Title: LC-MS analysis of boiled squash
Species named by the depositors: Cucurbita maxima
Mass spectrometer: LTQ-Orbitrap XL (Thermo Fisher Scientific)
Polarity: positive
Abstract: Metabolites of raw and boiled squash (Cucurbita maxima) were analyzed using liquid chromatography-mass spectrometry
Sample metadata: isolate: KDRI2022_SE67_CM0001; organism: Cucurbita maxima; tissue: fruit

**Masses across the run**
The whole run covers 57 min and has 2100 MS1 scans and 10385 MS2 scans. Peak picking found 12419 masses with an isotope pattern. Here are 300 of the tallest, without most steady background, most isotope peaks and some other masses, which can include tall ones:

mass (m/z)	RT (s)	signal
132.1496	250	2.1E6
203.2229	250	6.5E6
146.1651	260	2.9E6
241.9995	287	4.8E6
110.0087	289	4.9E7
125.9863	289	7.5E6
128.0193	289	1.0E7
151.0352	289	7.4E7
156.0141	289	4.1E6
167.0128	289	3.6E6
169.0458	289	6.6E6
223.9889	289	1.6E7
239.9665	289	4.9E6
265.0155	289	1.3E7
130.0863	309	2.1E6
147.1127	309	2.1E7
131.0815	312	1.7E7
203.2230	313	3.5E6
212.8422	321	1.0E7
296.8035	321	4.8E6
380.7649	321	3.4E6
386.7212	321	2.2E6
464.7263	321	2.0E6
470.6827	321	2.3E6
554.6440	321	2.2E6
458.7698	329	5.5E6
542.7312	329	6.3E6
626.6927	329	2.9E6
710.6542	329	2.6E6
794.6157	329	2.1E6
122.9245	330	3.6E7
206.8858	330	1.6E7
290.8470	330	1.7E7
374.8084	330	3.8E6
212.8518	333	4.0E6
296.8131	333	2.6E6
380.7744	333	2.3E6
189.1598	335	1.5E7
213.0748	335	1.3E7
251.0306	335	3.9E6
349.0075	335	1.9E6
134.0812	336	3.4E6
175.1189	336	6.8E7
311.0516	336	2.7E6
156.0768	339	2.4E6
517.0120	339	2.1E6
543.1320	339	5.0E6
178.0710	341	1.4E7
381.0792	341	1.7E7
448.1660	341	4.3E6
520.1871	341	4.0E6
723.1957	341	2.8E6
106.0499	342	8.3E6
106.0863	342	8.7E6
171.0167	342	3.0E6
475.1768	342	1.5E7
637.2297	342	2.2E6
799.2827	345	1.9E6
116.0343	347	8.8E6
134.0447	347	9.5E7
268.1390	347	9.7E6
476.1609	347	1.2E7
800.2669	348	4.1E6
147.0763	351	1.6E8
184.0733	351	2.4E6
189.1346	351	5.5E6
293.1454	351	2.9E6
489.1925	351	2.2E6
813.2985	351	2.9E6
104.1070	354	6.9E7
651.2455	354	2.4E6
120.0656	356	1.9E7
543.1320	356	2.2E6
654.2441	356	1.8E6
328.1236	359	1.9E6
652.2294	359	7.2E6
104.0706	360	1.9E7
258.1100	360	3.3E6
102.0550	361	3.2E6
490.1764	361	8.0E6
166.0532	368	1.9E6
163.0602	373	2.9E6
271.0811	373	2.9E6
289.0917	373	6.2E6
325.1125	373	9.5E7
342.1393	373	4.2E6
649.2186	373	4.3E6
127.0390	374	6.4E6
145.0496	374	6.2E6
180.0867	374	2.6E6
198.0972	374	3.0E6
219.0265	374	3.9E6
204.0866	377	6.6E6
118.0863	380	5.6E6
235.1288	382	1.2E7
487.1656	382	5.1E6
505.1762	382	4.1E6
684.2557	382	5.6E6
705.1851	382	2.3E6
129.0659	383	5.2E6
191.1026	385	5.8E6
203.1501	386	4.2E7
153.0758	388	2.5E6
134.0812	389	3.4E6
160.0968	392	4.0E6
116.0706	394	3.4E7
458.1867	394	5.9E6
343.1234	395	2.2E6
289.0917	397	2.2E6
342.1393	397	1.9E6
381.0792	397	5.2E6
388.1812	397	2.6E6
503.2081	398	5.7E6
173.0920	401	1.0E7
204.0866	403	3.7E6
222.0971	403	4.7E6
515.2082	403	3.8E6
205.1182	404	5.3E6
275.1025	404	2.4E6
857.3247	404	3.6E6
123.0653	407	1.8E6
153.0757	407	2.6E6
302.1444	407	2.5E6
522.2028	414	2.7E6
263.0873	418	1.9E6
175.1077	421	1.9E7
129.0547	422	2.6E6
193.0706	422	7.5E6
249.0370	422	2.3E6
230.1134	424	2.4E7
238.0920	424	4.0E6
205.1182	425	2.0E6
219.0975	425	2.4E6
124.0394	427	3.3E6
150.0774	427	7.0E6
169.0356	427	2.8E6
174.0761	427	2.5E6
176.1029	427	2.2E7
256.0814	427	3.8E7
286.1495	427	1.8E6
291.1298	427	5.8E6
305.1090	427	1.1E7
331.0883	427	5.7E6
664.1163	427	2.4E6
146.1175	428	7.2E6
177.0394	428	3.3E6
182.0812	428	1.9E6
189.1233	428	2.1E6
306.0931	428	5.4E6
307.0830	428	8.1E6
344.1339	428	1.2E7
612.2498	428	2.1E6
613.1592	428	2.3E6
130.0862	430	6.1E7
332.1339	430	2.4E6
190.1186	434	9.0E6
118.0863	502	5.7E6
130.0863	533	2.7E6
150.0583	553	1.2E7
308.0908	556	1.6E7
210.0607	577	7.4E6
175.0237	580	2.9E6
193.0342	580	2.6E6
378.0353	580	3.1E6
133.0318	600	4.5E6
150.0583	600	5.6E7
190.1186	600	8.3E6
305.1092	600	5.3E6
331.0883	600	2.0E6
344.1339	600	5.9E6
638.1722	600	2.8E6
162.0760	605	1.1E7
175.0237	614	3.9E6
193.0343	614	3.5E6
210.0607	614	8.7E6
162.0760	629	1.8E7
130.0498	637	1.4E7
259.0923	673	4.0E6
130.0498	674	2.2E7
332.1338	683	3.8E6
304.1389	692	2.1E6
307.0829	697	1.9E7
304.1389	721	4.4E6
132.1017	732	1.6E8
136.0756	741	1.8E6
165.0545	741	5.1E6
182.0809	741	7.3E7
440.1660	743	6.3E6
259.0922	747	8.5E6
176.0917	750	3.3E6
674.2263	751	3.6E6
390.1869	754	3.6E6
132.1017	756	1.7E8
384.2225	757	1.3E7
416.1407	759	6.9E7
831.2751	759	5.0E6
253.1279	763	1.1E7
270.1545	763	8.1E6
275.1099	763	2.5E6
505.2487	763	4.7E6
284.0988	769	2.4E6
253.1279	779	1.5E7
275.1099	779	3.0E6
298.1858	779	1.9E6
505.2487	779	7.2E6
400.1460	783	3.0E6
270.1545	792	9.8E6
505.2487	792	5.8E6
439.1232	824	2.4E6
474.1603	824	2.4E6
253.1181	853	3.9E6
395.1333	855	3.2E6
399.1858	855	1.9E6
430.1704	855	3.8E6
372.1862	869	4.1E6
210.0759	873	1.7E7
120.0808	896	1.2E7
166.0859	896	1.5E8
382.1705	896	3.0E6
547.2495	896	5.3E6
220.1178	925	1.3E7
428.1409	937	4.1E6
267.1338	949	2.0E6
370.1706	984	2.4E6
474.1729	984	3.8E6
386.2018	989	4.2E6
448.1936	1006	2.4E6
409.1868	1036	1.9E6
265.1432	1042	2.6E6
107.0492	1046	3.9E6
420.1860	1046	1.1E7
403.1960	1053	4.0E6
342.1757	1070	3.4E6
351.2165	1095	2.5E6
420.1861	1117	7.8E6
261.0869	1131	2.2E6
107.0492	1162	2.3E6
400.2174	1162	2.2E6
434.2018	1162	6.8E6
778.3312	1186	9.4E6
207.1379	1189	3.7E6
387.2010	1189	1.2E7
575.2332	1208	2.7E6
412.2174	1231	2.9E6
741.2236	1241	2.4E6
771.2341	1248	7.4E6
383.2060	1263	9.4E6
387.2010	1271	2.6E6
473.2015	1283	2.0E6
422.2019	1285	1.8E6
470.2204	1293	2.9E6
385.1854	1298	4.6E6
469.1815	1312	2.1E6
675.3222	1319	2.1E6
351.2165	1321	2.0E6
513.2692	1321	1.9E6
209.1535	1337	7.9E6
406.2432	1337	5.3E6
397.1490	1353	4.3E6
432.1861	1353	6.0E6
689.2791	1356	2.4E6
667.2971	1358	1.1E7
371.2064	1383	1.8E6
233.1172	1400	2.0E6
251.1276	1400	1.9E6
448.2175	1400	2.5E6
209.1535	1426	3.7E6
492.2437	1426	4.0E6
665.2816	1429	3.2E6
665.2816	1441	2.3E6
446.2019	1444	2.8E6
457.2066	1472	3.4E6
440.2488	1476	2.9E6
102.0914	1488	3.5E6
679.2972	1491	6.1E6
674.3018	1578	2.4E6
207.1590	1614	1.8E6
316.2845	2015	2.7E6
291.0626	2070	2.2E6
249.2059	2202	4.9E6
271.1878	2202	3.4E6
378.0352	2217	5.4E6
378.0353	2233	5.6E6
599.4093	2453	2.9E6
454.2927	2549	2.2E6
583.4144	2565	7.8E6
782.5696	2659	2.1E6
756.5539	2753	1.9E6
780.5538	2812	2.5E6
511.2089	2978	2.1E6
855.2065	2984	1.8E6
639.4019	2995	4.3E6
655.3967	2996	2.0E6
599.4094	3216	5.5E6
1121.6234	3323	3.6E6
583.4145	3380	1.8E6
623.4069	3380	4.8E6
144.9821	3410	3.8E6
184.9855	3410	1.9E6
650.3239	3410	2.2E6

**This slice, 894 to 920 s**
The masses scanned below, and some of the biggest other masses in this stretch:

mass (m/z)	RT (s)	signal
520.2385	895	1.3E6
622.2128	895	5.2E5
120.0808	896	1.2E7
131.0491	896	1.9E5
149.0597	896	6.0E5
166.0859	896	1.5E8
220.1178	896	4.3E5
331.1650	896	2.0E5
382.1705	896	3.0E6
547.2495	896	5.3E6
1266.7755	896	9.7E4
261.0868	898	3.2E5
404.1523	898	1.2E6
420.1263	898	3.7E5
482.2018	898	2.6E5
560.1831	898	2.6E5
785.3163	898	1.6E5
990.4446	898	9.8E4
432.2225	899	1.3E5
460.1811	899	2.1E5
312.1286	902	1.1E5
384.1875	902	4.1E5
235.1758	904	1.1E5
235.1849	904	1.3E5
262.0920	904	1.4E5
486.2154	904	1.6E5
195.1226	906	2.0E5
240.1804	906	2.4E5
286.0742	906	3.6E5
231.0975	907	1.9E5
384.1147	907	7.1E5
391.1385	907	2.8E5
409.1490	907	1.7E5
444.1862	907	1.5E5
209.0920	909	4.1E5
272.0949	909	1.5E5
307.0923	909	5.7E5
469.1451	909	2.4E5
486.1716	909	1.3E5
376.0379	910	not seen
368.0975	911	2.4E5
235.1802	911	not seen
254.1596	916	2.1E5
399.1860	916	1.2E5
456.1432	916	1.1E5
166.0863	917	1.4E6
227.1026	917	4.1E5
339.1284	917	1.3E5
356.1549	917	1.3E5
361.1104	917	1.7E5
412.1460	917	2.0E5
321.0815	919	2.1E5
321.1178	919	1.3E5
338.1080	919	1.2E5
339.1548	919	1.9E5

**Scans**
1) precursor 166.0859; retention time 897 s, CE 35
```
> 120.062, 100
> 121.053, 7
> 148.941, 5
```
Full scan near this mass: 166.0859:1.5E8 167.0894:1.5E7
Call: Ion formula C9H12NO2+; adduct and structure open. A better scan would help confirm this. Much of the strong signal is not assigned to this ion.

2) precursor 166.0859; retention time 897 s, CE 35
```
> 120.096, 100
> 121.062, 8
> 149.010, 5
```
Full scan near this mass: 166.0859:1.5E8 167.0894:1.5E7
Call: Ion formula C9H12NO2+; adduct and structure open. A better scan would help confirm this. Much of the strong signal is not assigned to this ion.

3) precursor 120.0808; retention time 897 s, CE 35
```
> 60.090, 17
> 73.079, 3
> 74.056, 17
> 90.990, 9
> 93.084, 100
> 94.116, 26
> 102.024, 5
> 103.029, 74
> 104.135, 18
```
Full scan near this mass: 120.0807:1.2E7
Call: Tentative composition C8H10N+. Possibly formed in the source. Much of the strong signal is not assigned to this ion.

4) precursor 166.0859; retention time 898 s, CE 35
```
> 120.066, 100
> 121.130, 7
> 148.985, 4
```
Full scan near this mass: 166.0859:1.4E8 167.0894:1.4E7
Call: Tentative composition C9H12NO2+. A better scan would help confirm this. Much of the strong signal is not assigned to this ion.

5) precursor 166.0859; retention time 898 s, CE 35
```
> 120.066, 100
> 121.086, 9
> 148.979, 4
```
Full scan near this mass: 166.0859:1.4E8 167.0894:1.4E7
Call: Ion formula C9H12NO2+; adduct and structure open. A better scan would help confirm this. Much of the strong signal is not assigned to this ion.

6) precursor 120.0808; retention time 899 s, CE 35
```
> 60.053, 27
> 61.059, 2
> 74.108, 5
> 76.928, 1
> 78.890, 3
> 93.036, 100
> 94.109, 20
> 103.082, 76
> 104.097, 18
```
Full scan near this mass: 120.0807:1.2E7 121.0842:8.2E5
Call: Tentative composition C8H10N+. Possibly formed in the source. Much of the strong signal is not assigned to this ion.

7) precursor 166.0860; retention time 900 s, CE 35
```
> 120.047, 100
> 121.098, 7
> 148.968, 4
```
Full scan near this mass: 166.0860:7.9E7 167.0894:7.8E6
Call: Ion formula C9H12NO2+; adduct and structure open. A better scan would help confirm this. Much of the strong signal is not assigned to this ion.

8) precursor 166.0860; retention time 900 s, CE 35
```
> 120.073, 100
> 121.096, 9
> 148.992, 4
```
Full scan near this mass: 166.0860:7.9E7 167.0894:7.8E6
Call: Tentative composition C9H12NO2+. A better scan would help confirm this. Much of the strong signal is not assigned to this ion.

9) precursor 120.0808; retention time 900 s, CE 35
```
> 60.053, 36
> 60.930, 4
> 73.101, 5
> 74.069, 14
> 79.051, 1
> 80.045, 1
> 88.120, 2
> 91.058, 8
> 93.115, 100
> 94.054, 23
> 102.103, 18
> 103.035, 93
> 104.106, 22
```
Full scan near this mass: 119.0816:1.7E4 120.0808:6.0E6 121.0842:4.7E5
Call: Tentative composition C8H10N+. Possibly formed in the source. Much of the strong signal is not assigned to this ion.

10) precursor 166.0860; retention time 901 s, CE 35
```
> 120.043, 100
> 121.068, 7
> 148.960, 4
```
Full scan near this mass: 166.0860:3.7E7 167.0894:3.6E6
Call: Ion formula C9H12NO2+; adduct and structure open. A better scan would help confirm this.
Candidates for C9H11NO2 [M+H]+, with the chance of each:
benzocaine, CCOC(=O)c1ccc(N)cc1 9%
CCOC(=O)Nc1ccccc1 3%
something else 88%
Peak formulas, by exact mass:
120.043 C7H6NO+ (C2H6O lost)

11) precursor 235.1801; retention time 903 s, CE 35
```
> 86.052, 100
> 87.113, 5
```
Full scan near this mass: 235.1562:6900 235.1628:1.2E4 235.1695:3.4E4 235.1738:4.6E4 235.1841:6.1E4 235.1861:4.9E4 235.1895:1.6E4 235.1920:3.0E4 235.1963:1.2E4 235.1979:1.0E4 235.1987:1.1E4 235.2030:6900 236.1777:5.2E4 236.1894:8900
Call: Tentative composition C14H23N2O+. Much of the strong signal is not assigned to this ion.

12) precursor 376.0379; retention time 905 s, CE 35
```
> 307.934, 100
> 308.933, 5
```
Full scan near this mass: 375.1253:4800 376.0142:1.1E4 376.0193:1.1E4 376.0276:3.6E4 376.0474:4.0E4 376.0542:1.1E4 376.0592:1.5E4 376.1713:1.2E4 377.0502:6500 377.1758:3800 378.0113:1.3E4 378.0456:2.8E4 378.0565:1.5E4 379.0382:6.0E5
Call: Ion formula C15H17Cl3N3O2+; adduct and structure open. A better scan would help confirm this. Much of the strong signal is not assigned to this ion.

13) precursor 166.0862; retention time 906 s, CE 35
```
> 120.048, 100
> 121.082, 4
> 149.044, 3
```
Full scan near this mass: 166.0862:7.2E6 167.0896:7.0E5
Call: Tentative composition C9H12NO2+. A better scan would help confirm this. Much of the strong signal is not assigned to this ion.

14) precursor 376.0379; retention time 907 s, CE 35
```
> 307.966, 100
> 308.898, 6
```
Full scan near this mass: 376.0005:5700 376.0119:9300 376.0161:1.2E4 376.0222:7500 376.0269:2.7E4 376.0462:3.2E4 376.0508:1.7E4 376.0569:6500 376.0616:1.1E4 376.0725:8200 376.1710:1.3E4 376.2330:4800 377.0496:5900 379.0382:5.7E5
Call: Likely Prochloraz, CCCN(CCOc1c(Cl)cc(Cl)cc1Cl)C(=O)n1ccnc1 (C15H16Cl3N3O2, [M+H]+). A better scan would help confirm this.
Candidates for C15H16Cl3N3O2 [M+H]+, with the chance of each:
Prochloraz, CCCN(CCOc1c(Cl)cc(Cl)cc1Cl)C(=O)n1ccnc1 81%
something else 19%

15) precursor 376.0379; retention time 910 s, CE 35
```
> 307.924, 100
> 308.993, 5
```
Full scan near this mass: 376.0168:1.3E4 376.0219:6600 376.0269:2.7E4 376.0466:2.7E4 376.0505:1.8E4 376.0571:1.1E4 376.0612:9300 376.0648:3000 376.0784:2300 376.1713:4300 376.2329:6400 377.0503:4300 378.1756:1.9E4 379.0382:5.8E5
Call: Reads as inorganic or metal-containing ion. A better scan would help confirm this.

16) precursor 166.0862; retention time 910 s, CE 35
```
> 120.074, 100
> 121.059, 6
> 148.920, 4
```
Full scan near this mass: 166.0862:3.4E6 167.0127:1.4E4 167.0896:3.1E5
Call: Tentative composition C9H12NO2+. A better scan would help confirm this. Much of the strong signal is not assigned to this ion.

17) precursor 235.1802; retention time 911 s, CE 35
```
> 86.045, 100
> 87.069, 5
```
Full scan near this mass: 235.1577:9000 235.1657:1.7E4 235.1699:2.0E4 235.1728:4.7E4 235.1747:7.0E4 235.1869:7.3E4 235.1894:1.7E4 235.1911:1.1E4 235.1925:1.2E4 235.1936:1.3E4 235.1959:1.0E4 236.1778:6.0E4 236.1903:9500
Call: Tentative composition C14H23N2O+. Much of the strong signal is not assigned to this ion.

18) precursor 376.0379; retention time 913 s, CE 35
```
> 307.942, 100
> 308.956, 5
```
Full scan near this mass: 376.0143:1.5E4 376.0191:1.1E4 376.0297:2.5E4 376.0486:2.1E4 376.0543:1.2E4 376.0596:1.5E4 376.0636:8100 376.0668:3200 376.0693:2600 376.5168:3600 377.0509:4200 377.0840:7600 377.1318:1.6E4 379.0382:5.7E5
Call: Reads as inorganic or metal-containing ion. A better scan would help confirm this.

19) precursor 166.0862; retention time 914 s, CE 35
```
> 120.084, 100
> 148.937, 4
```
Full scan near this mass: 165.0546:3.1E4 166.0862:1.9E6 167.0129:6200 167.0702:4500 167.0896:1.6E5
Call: Tentative composition C9H12NO2+. A better scan would help confirm this.

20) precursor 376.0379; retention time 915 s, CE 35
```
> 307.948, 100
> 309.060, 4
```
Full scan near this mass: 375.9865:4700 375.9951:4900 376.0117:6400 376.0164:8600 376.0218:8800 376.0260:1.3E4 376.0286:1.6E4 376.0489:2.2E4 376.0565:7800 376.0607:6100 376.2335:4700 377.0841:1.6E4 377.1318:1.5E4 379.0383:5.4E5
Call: Reads as inorganic or metal-containing ion. A better scan would help confirm this.

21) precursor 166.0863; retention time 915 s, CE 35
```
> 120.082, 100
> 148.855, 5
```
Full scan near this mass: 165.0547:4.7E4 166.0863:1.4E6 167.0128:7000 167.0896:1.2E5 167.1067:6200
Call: Tentative composition C9H12NO2+. A better scan would help confirm this.
Peak formulas, by exact mass:
120.082 C8H10N+ (CH2O2 lost)

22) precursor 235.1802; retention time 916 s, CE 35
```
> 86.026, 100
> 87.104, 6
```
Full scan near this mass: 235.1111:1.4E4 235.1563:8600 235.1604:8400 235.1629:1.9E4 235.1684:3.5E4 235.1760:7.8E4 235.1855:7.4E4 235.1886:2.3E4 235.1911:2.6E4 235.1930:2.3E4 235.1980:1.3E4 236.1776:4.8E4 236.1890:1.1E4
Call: Tentative composition C14H23N2O+. Much of the strong signal is not assigned to this ion.

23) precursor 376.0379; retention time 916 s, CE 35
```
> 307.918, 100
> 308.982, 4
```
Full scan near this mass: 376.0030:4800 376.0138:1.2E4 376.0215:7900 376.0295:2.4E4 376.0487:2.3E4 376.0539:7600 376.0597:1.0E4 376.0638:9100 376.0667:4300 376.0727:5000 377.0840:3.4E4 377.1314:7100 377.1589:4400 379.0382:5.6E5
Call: Reads as inorganic or metal-containing ion. A better scan would help confirm this.

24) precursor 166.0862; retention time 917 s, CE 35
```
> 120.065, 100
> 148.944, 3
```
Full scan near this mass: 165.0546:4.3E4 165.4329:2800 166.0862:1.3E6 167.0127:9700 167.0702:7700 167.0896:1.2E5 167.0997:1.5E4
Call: Tentative composition C9H12NO2+. A better scan would help confirm this. Much of the strong signal is not assigned to this ion.

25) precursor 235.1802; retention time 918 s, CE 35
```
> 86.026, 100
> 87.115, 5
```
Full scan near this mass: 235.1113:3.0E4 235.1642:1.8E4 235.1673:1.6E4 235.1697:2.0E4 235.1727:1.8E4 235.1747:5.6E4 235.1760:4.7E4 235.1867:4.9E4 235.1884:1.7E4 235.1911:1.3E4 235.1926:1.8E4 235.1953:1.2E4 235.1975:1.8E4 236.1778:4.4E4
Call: Tentative composition C14H23N2O+. Much of the strong signal is not assigned to this ion.

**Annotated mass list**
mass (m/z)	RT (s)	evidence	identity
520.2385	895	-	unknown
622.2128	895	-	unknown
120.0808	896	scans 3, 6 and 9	tentatively C8H10N+ (the spectrum may be mixed)
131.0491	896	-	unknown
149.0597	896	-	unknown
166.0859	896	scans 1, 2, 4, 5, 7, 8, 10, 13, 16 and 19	probably C9H12NO2+ (the spectrum may be mixed)
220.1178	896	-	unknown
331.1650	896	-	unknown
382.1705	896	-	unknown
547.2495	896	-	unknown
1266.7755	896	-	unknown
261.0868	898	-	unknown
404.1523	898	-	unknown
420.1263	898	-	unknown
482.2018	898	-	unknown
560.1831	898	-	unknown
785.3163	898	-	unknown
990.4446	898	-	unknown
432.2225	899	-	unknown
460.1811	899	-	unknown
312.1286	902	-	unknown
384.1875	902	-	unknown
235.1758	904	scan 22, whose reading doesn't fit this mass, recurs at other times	unknown (perhaps background, or a peak's tail)
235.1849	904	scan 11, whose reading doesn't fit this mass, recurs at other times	unknown (perhaps background, or a peak's tail)
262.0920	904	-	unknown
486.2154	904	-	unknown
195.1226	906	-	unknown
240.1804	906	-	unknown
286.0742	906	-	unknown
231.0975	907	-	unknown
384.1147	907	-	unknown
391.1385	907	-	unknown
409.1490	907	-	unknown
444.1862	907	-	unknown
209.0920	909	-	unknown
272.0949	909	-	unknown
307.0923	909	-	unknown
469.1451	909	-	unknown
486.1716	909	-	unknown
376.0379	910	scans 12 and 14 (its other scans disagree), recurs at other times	likely Prochloraz, C15H16Cl3N3O2 [M+H]+ (not in the survey scan, so doubtful) (perhaps background, or a peak's tail)
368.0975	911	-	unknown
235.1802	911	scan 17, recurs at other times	tentatively C14H23N2O+ (the spectrum may be mixed) (not in the survey scan, so doubtful) (perhaps background, or a peak's tail)
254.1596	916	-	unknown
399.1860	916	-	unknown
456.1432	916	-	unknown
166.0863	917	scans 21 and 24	tentatively C9H12NO2+
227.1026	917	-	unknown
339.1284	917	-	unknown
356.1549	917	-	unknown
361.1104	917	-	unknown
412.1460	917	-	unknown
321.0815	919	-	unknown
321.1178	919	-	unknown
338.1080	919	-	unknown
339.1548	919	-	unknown